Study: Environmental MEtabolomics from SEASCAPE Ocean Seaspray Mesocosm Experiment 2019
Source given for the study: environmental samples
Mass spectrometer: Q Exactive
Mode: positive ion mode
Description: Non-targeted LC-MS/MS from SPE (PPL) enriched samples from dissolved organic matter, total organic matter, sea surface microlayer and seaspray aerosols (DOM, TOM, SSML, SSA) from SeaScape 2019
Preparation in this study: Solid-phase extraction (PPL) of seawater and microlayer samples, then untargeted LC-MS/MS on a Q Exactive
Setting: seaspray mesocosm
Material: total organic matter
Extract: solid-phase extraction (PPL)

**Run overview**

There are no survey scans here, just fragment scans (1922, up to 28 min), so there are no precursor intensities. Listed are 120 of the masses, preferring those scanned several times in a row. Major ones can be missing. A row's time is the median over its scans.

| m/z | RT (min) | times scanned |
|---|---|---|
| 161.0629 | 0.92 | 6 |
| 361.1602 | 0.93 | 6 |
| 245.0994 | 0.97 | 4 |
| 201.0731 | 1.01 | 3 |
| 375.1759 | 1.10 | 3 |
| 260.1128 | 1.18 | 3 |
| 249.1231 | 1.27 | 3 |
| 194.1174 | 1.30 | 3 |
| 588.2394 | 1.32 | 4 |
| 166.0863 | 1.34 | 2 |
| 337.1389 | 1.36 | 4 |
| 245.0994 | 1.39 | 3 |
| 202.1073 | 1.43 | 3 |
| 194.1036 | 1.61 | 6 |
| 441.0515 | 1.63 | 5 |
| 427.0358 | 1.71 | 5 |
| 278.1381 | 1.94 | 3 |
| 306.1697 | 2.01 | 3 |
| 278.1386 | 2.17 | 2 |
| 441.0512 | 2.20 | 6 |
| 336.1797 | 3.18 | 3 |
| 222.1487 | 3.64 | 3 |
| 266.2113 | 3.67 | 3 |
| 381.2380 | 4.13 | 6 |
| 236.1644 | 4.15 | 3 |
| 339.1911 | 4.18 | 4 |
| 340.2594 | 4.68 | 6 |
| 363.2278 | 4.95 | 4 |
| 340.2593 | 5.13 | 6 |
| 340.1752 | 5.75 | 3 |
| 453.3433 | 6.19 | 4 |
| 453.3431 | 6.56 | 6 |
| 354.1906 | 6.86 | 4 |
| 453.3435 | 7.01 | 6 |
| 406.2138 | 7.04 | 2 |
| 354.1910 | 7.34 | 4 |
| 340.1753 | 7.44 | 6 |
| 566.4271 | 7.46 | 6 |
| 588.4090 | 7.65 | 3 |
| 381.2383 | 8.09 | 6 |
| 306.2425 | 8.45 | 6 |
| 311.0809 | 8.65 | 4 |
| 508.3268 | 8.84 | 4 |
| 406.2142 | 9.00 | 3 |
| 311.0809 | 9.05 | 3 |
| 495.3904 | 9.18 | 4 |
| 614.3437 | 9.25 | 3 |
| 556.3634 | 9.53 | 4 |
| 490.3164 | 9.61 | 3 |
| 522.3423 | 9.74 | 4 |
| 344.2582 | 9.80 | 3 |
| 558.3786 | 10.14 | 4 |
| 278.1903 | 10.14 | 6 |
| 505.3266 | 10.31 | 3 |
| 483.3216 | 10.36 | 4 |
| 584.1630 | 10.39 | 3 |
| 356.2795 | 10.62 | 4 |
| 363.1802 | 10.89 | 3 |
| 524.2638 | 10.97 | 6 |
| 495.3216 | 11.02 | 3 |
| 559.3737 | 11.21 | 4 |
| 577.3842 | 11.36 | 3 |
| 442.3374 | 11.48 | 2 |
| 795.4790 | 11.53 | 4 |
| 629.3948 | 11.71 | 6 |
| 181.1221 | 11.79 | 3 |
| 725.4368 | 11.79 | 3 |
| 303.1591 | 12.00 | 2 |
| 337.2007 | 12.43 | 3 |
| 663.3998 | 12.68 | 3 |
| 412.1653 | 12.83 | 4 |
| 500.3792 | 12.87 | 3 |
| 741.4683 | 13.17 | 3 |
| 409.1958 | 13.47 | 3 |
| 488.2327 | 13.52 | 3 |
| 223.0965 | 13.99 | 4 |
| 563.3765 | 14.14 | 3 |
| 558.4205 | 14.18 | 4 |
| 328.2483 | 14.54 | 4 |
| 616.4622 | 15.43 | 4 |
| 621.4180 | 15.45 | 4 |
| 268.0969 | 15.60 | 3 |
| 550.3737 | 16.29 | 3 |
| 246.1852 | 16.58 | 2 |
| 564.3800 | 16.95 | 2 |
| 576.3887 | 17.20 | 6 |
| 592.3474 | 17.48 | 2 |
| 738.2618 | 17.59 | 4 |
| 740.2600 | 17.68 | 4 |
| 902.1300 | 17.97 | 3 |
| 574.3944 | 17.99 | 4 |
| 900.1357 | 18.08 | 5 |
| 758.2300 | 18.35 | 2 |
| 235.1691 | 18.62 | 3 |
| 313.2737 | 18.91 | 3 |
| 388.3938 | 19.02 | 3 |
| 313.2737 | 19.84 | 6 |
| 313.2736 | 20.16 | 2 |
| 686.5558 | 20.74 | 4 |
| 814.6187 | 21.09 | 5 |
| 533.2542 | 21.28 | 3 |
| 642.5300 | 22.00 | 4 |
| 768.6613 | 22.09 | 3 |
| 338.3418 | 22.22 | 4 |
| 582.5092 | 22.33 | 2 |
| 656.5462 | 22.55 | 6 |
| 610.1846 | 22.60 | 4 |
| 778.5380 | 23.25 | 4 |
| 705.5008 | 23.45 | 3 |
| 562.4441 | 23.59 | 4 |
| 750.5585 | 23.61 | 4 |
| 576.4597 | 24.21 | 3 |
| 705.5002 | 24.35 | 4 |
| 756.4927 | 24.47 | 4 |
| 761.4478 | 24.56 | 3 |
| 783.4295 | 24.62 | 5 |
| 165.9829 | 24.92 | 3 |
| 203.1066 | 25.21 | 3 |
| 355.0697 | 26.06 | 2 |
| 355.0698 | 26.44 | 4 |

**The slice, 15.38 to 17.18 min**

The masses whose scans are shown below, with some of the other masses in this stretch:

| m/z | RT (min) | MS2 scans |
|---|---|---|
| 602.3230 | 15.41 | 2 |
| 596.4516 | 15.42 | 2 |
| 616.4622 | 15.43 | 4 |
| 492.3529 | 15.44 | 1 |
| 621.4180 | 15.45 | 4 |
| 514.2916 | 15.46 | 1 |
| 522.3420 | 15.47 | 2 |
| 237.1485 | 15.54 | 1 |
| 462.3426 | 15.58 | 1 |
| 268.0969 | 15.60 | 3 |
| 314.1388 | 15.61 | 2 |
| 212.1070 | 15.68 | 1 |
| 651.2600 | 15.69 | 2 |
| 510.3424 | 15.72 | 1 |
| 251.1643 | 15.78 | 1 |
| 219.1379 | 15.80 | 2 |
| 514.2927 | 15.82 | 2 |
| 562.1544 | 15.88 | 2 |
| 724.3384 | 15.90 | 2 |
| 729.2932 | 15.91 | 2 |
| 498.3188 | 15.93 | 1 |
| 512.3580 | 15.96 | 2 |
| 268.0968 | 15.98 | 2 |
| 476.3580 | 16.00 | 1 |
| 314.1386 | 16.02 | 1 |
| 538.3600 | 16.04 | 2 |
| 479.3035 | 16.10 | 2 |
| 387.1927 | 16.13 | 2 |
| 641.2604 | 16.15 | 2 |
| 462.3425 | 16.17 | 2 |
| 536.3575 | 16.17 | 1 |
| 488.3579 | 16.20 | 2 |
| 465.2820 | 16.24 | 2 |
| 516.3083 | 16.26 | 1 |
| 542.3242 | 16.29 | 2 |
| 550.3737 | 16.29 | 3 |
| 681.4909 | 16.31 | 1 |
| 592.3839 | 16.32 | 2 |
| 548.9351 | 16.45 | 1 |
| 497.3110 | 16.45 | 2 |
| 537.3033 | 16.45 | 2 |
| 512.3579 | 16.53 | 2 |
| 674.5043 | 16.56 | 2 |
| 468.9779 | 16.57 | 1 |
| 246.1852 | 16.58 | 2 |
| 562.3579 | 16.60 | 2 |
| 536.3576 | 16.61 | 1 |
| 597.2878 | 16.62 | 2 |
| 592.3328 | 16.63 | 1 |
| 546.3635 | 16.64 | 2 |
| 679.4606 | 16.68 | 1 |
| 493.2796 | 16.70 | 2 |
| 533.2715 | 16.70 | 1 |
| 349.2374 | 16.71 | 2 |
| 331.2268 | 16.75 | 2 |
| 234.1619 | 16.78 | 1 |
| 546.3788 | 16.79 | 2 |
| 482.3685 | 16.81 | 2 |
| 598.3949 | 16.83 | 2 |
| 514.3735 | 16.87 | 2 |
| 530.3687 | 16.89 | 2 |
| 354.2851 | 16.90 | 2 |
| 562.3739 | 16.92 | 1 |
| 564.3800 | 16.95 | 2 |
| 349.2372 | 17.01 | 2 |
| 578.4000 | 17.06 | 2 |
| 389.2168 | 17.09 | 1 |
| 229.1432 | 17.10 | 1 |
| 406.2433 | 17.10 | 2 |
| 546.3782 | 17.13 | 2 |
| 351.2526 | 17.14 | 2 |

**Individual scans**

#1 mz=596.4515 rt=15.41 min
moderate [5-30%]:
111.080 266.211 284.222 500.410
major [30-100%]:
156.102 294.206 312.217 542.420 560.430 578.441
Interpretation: Likely formula C34H61NO7 ([M+H]+, ion C34H62NO7+). Confidence 0.75.
Fragment ions:
  578.441: C34H60NO6+ (loss of H2O)
  560.430: C34H58NO5+ (loss of 2 H2O)
  542.420: C34H56NO4+ (loss of 3 H2O)
  500.410: C32H54NO3+
  312.217: C17H30NO4+
  294.206: C17H28NO3+
  284.222: C16H30NO3+
  266.211: C16H28NO2+
  156.102: C8H14NO2+
  111.080: C7H11O+

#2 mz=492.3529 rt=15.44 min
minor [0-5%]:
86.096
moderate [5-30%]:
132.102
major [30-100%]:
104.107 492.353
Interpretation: Tentative composition C25H50NO8+. Confidence 0.57.
Fragment ions:
  492.353: C25H50NO8+ (precursor)
  132.102: C6H14NO2+
  104.107: C5H14NO+

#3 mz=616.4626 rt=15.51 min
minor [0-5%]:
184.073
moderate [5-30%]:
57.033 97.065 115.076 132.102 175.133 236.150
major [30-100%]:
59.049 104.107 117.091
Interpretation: Ion formula C30H66NO11+; adduct and structure open. Confidence 0.99. Likely class: Organooxygen compounds.
Fragment ions:
  236.150: C10H22NO5+
  175.133: C9H19O3+
  117.091: C6H13O2+
  115.076: C6H11O2+
  97.065: C6H9O+
  59.049: C3H7O+
  57.033: C3H5O+

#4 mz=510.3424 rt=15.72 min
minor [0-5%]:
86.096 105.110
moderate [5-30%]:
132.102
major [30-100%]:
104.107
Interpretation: LDGCC 18:4, CCC=CCC=CCC=CCC=CCCCCC(=O)OCC(O)COC(OCC[N+](C)(C)C)C(=O)[O-] or a close isomer (C28H47NO7, [M+H]+). Confidence 0.91. Likely class: Fatty Acyls.
Ranked candidates for C28H47NO7 [M+H]+:
  LDGCC 18:4, CCC=CCC=CCC=CCC=CCCCCC(=O)OCC(O)COC(OCC[N+](C)(C)C)C(=O)[O-], p=0.39
  other, p=0.61
Fragment ions:
  132.102: C6H14NO2+
  104.107: C5H14NO+

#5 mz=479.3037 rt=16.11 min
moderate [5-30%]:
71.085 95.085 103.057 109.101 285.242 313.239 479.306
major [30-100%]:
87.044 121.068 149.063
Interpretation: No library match. Candidate ion formulas, none certain: C24H47O7S+, score 0.26. Low-mass fragments fit 109.101 C8H13+, 95.085 C7H11+, 87.044 C4H7O2+, 71.085 C5H11+.

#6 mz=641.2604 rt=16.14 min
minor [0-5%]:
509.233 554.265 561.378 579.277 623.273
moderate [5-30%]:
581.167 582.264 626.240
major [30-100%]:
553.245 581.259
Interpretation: Tentative composition C35H37N4O8+. This scan alone may not settle the call.

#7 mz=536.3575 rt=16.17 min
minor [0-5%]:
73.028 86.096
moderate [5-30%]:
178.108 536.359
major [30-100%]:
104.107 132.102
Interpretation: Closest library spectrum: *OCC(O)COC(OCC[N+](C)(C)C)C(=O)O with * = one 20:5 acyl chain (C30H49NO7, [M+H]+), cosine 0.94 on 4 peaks; too weak to name it. Candidate ion formulas, none certain: C30H50NO7+, score 0.89. Top candidate: [M+H]+ of C30H49NO7. If C30H50NO7+: fragments: 178.108 C7H16NO4+, 132.102 C6H14NO2+, 104.107 C5H14NO+, 86.096 C5H12N+.

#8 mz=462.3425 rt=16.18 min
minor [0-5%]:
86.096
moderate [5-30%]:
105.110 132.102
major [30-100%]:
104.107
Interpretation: [M+H]+ of C24H47NO7; a weak lead is LDGCC 14:0, CCCCCCCCCCCCCC(=O)OCC(O)COC(OCC[N+](C)(C)C)C(=O)[O-] or something close to it. Confidence 0.63.
Fragment ions:
  132.102: C6H14NO2+
  104.107: C5H14NO+

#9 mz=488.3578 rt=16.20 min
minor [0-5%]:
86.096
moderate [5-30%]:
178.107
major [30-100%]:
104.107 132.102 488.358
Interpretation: Ion formula C26H50NO7+; adduct and structure open. Confidence 0.91.
Fragment ions:
  488.358: C26H50NO7+ (precursor)
  178.107: C7H16NO4+
  132.102: C6H14NO2+
  104.107: C5H14NO+

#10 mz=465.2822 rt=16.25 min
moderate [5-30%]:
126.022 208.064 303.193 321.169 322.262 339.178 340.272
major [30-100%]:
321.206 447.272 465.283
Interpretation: Likely formula C24H42O7 ([M+Na]+, ion C24H42NaO7+). This scan alone may not settle the call. Confidence 0.91.
Fragment ions:
  465.283: C24H42NaO7+ (precursor)
  447.272: C24H40NaO6+ (loss of H2O)
  339.178: C16H28NaO6+
  321.206: C19H29O4+
  303.193: C17H28NaO3+

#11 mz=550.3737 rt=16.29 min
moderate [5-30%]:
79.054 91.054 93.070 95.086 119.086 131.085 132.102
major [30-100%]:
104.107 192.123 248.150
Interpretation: Tentative composition C31H52NO7+. Confidence 0.76.
Fragment ions:
  248.150: C11H22NO5+
  192.123: C8H18NO4+
  132.102: C6H14NO2+
  131.085: C10H11+
  119.086: C9H11+
  104.107: C5H14NO+
  95.086: C7H11+
  93.070: C7H9+
  91.054: C7H7+
  79.054: C6H7+

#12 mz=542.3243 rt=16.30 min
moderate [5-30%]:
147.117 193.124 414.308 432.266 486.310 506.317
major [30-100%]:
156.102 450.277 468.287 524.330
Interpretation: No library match. No formula scored well. Low-mass fragments fit 156.102 C8H14NO2+.

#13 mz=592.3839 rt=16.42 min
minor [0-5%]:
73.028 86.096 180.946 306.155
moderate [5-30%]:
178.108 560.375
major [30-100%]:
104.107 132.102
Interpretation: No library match. No formula scored well. Low-mass fragments fit 132.102 C6H14NO2+, 104.107 C5H14NO+. Possible markers: 104.107 (choline).

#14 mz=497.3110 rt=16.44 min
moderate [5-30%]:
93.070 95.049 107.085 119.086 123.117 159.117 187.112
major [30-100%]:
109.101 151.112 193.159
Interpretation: Likely formula C27H44O8 ([M+H]+, ion C27H45O8+). Confidence 0.81.
Fragment ions:
  193.159: C13H21O+
  187.112: C13H15O+
  159.117: C12H15+
  151.112: C10H15O+
  123.117: C9H15+
  119.086: C9H11+
  109.101: C8H13+
  107.085: C8H11+
  95.049: C6H7O+
  93.070: C7H9+

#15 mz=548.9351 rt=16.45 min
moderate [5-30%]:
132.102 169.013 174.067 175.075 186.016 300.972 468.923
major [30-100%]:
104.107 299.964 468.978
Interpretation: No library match. No formula scored well. Mass differences fit SO3 to 468.978. Low-mass fragments fit 132.102 C6H14NO2+, 104.107 C5H14NO+. Possible markers: 104.107 (choline).

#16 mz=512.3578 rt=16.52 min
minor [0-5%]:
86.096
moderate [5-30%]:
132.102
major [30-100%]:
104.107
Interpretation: Formula only (level 4): ion C28H50NO7+; adduct uncertain.
Fragment ions:
  132.102: C6H14NO2+
  104.107: C5H14NO+

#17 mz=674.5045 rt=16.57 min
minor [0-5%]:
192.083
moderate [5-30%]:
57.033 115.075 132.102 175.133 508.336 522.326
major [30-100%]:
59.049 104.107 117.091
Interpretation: Ion formula C33H72NO12+; adduct and structure open. Confidence 0.95.
Fragment ions:
  175.133: C9H19O3+
  117.091: C6H13O2+
  115.075: C6H11O2+
  59.049: C3H7O+
  57.033: C3H5O+

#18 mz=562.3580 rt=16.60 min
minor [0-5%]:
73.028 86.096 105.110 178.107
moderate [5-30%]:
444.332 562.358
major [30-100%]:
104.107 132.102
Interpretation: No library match. Candidate ion formulas, none certain: C28H52NO10+, score 0.83. Low-mass fragments fit 132.102 C6H14NO2+, 104.107 C5H14NO+. Possible markers: 104.107 (choline).

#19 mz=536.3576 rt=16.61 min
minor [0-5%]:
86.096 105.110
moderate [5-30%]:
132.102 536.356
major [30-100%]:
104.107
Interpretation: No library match. Candidate ion formulas, none certain: C30H50NO7+, score 0.88. If C30H50NO7+: assigned product ions: 132.102 C6H14NO2+, 104.107 C5H14NO+.

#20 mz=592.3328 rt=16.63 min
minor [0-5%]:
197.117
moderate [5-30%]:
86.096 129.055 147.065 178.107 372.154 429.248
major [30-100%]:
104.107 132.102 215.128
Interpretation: Ion formula C28H50NO12+; adduct and structure open. This scan alone may not settle the call. Confidence 0.95.
Fragment ions:
  429.248: C22H37O8+
  215.128: C11H19O4+
  178.107: C7H16NO4+
  147.065: C6H11O4+
  129.055: C6H9O3+

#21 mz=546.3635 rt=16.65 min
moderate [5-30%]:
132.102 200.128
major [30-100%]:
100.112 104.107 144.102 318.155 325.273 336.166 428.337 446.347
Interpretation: Tentative composition C28H52NO9+.
Fragment ions:
  446.347: C24H48NO6+
  428.337: C24H46NO5+
  336.166: C14H26NO8+
  325.273: C20H37O3+
  318.155: C14H24NO7+
  200.128: C10H18NO3+
  144.102: C7H14NO2+
  132.102: C6H14NO2+
  104.107: C5H14NO+
  100.112: C6H14N+

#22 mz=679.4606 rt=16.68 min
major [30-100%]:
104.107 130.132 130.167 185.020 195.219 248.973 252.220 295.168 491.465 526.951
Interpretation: Ion formula C33H68NaO12+; adduct and structure open. Another ion of the same compound would help confirm this.

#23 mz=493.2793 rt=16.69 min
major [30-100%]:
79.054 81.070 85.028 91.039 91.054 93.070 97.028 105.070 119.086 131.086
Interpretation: Ion formula C27H41O8+; adduct and structure open. Confidence 0.97.
Fragment ions:
  131.086: C10H11+
  119.086: C9H11+
  105.070: C8H9+
  97.028: C5H5O2+
  93.070: C7H9+
  91.054: C7H7+
  91.039: C3H7O3+
  85.028: C4H5O2+
  81.070: C6H9+
  79.054: C6H7+

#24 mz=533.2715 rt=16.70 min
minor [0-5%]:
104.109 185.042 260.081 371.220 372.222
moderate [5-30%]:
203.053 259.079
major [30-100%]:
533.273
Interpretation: Likely formula C27H42O9 ([M+Na]+, ion C27H42NaO9+). Confidence 0.89.
Fragment ions:
  533.273: C27H42NaO9+ (precursor)
  371.220: C21H32NaO4+
  259.079: C9H16NaO7+
  203.053: C6H12NaO6+
  185.042: C6H10NaO5+

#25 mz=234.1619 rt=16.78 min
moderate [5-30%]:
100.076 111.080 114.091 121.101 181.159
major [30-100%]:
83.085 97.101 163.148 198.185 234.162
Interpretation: Tentative composition C12H25ClNO+. Confidence 0.79.
Fragment ions:
  234.162: C12H25ClNO+ (precursor)
  198.185: C12H24NO+ (loss of HCl)
  121.101: C9H13+
  114.091: C6H12NO+
  111.080: C7H11O+
  100.076: C5H10NO+
  97.101: C7H13+
  83.085: C6H11+

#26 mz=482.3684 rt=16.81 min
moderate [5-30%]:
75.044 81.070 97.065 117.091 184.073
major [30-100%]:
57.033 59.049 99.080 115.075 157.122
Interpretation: Likely formula C24H48O8 ([M+NH4]+, ion C24H52NO8+). Confidence 0.88.
Ranked candidates for C24H48O8 [M+NH4]+:
  C=CCOCC(C)OCC(C)OCC(C)OCC(C)OCC(C)OCC(C)OCC(C)O (in silico), p=0.22
  other, p=0.78
Fragment ions:
  157.122: C9H17O2+
  117.091: C6H13O2+
  115.075: C6H11O2+
  99.080: C6H11O+
  97.065: C6H9O+
  81.070: C6H9+
  75.044: C3H7O2+
  59.049: C3H7O+
  57.033: C3H5O+

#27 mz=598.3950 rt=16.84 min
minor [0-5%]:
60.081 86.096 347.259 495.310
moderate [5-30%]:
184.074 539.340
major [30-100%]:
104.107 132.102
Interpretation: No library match. Candidate ion formulas, none certain: C32H56NO9+, score 0.71. Low-mass fragments fit 132.102 C6H14NO2+, 104.107 C5H14NO+. Possible markers: 104.107 (choline).

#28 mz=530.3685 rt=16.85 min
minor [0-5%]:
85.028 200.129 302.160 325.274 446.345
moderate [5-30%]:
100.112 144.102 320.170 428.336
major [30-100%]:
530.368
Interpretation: Tentative composition C28H52NO8+.
Fragment ions:
  530.368: C28H52NO8+ (precursor)
  428.336: C24H46NO5+
  325.274: C20H37O3+
  320.170: C14H26NO7+
  302.160: C14H24NO6+
  200.129: C10H18NO3+
  144.102: C7H14NO2+
  100.112: C6H14N+
  85.028: C4H5O2+

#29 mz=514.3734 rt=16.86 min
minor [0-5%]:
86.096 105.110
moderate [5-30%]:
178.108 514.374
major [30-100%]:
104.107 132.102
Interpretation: [M+H]+ of C28H51NO7; a weak lead is LDGCC 18:2, CCCCCC=CCC=CCCCCCCCC(=O)OCC(O)COC(OCC[N+](C)(C)C)C(=O)[O-] or something close to it. Confidence 0.53. Likely class: Fatty Acyls.
Fragment ions:
  514.374: C28H52NO7+ (precursor)
  178.108: C7H16NO4+
  132.102: C6H14NO2+
  104.107: C5H14NO+

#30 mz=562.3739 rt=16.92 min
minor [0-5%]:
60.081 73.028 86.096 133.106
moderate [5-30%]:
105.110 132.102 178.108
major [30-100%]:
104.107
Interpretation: [M+H]+ of C32H51NO7; probably LDGCC 22:6, CCC=CCC=CCC=CCC=CCC=CCC=CCCC(=O)OCC(O)COC(OCC[N+](C)(C)C)C(=O)[O-] or a near isomer. Confidence 0.80.
Fragment ions:
  178.108: C7H16NO4+
  132.102: C6H14NO2+
  104.107: C5H14NO+
  86.096: C5H12N+

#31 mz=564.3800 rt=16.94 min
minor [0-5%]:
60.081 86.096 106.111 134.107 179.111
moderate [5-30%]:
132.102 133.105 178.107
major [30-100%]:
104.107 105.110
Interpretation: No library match. No formula scored well. Low-mass fragments fit 132.102 C6H14NO2+, 104.107 C5H14NO+. Possible markers: 104.107 (choline).

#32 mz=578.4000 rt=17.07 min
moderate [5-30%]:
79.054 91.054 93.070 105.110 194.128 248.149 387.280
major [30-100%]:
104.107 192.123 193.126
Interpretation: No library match. No formula scored well. Low-mass fragments fit 104.107 C5H14NO+, 93.070 C7H9+, 91.054 C7H7+, 79.054 C6H7+. Possible markers: 104.107 (choline), 91.054 (benzyl or tropylium).

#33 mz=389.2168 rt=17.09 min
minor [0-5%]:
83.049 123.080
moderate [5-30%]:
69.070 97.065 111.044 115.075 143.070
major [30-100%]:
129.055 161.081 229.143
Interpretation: Likely formula C19H32O8 ([M+H]+, ion C19H33O8+). Confidence 0.99.
Fragment ions:
  229.143: C12H21O4+
  161.081: C7H13O4+
  143.070: C7H11O3+
  129.055: C6H9O3+
  123.080: C8H11O+
  115.075: C6H11O2+
  111.044: C6H7O2+
  97.065: C6H9O+
  83.049: C5H7O+
  69.070: C5H9+

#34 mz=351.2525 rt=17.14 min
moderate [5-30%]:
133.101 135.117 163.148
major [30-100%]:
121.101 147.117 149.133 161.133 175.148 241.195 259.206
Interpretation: Ion formula C21H35O4+; adduct and structure open. Confidence 1.00.
Fragment ions:
  259.206: C18H27O+ (loss of C3H8O3)
  241.195: C18H25+
  175.148: C13H19+
  163.148: C12H19+
  161.133: C12H17+
  149.133: C11H17+
  147.117: C11H15+
  135.117: C10H15+
  133.101: C10H13+
  121.101: C9H13+

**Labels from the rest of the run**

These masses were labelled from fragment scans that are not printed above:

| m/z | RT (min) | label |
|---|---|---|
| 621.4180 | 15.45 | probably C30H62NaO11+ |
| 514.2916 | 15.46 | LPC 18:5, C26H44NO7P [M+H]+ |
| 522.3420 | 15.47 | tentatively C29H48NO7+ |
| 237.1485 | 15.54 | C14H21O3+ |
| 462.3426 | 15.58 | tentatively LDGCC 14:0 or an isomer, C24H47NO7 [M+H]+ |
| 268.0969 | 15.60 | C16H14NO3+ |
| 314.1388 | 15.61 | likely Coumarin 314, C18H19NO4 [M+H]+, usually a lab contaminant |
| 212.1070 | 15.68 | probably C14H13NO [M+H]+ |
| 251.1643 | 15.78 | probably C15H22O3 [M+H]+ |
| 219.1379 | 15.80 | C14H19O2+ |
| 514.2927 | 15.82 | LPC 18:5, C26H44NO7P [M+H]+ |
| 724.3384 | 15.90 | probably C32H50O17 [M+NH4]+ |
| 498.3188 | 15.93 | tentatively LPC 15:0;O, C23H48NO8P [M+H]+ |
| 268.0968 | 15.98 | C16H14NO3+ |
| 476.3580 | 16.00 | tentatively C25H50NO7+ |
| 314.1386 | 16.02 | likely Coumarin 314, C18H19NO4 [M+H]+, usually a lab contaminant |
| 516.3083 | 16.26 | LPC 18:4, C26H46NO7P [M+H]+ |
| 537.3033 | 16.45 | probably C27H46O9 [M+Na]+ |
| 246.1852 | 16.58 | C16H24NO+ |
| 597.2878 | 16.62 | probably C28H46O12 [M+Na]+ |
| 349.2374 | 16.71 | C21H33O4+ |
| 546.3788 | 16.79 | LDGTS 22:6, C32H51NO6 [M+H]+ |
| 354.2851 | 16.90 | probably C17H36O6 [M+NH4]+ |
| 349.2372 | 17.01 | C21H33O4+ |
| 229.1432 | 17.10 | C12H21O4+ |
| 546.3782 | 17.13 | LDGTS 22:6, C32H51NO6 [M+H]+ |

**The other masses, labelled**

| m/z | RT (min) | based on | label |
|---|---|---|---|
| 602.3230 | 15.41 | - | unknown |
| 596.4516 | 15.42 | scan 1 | probably C34H61NO7 [M+H]+ |
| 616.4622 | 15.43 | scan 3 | C30H66NO11+ |
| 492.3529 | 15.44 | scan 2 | tentatively C25H50NO8+ |
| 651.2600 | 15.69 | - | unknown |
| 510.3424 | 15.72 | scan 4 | LDGCC 18:4 or an isomer, C28H47NO7 [M+H]+ |
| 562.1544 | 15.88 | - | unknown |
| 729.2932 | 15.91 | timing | probably [M+Na]+ of the molecule that gives 724.3384 (C32H50O17) |
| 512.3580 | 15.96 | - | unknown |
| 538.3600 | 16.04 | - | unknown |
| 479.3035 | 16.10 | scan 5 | unknown |
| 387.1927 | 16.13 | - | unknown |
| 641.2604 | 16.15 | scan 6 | tentatively C35H37N4O8+ |
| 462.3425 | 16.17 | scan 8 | tentatively LDGCC 14:0 or an isomer, C24H47NO7 [M+H]+ |
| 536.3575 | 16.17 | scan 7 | unknown |
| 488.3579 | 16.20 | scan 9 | C26H50NO7+ |
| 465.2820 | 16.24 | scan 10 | probably C24H42O7 [M+Na]+ |
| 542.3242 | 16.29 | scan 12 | unknown |
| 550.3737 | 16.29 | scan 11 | tentatively C31H52NO7+ |
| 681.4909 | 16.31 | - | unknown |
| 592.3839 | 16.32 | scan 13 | unknown |
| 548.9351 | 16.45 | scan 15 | unknown |
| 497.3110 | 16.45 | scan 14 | probably C27H44O8 [M+H]+ |
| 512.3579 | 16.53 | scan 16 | C28H50NO7+ |
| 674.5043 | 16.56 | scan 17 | C33H72NO12+ |
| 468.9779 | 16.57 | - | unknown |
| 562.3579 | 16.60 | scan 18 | unknown |
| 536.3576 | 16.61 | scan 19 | unknown |
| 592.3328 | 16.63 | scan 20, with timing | probably [M+NH4]+ of the molecule that gives 597.2878 (C28H46O12) |
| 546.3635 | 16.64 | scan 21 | tentatively C28H52NO9+ |
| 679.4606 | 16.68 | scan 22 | probably C33H68NaO12+ |
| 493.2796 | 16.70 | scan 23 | C27H41O8+ |
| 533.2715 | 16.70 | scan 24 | probably C27H42O9 [M+Na]+ |
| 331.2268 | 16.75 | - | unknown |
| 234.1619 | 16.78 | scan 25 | tentatively C12H25ClNO+ |
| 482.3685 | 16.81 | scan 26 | probably C24H48O8 [M+NH4]+ |
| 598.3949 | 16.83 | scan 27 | unknown |
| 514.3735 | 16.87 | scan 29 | tentatively LDGCC 18:2 or an isomer, C28H51NO7 [M+H]+ |
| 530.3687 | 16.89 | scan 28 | tentatively C28H52NO8+ |
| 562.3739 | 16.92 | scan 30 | likely LDGCC 22:6 or an isomer, C32H51NO7 [M+H]+ |
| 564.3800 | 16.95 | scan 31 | unknown |
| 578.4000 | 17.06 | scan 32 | unknown |
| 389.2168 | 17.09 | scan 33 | probably C19H32O8 [M+H]+ |
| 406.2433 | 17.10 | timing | probably [M+NH4]+ of the molecule that gives 389.2168 (C19H32O8) |
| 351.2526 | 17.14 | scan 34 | C21H35O4+ |

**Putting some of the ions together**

- At 15.90 min, 2 masses probably come from one molecule, C32H50O17: 724.3384 [M+NH4]+ and 729.2932 [M+Na]+.
- At 16.62 min, 2 masses probably come from one molecule, C28H46O12: 597.2878 [M+Na]+ and 592.3328 [M+NH4]+.
- At 17.09 min, 2 masses probably come from one molecule, C19H32O8: 389.2168 [M+H]+ and 406.2433 [M+NH4]+.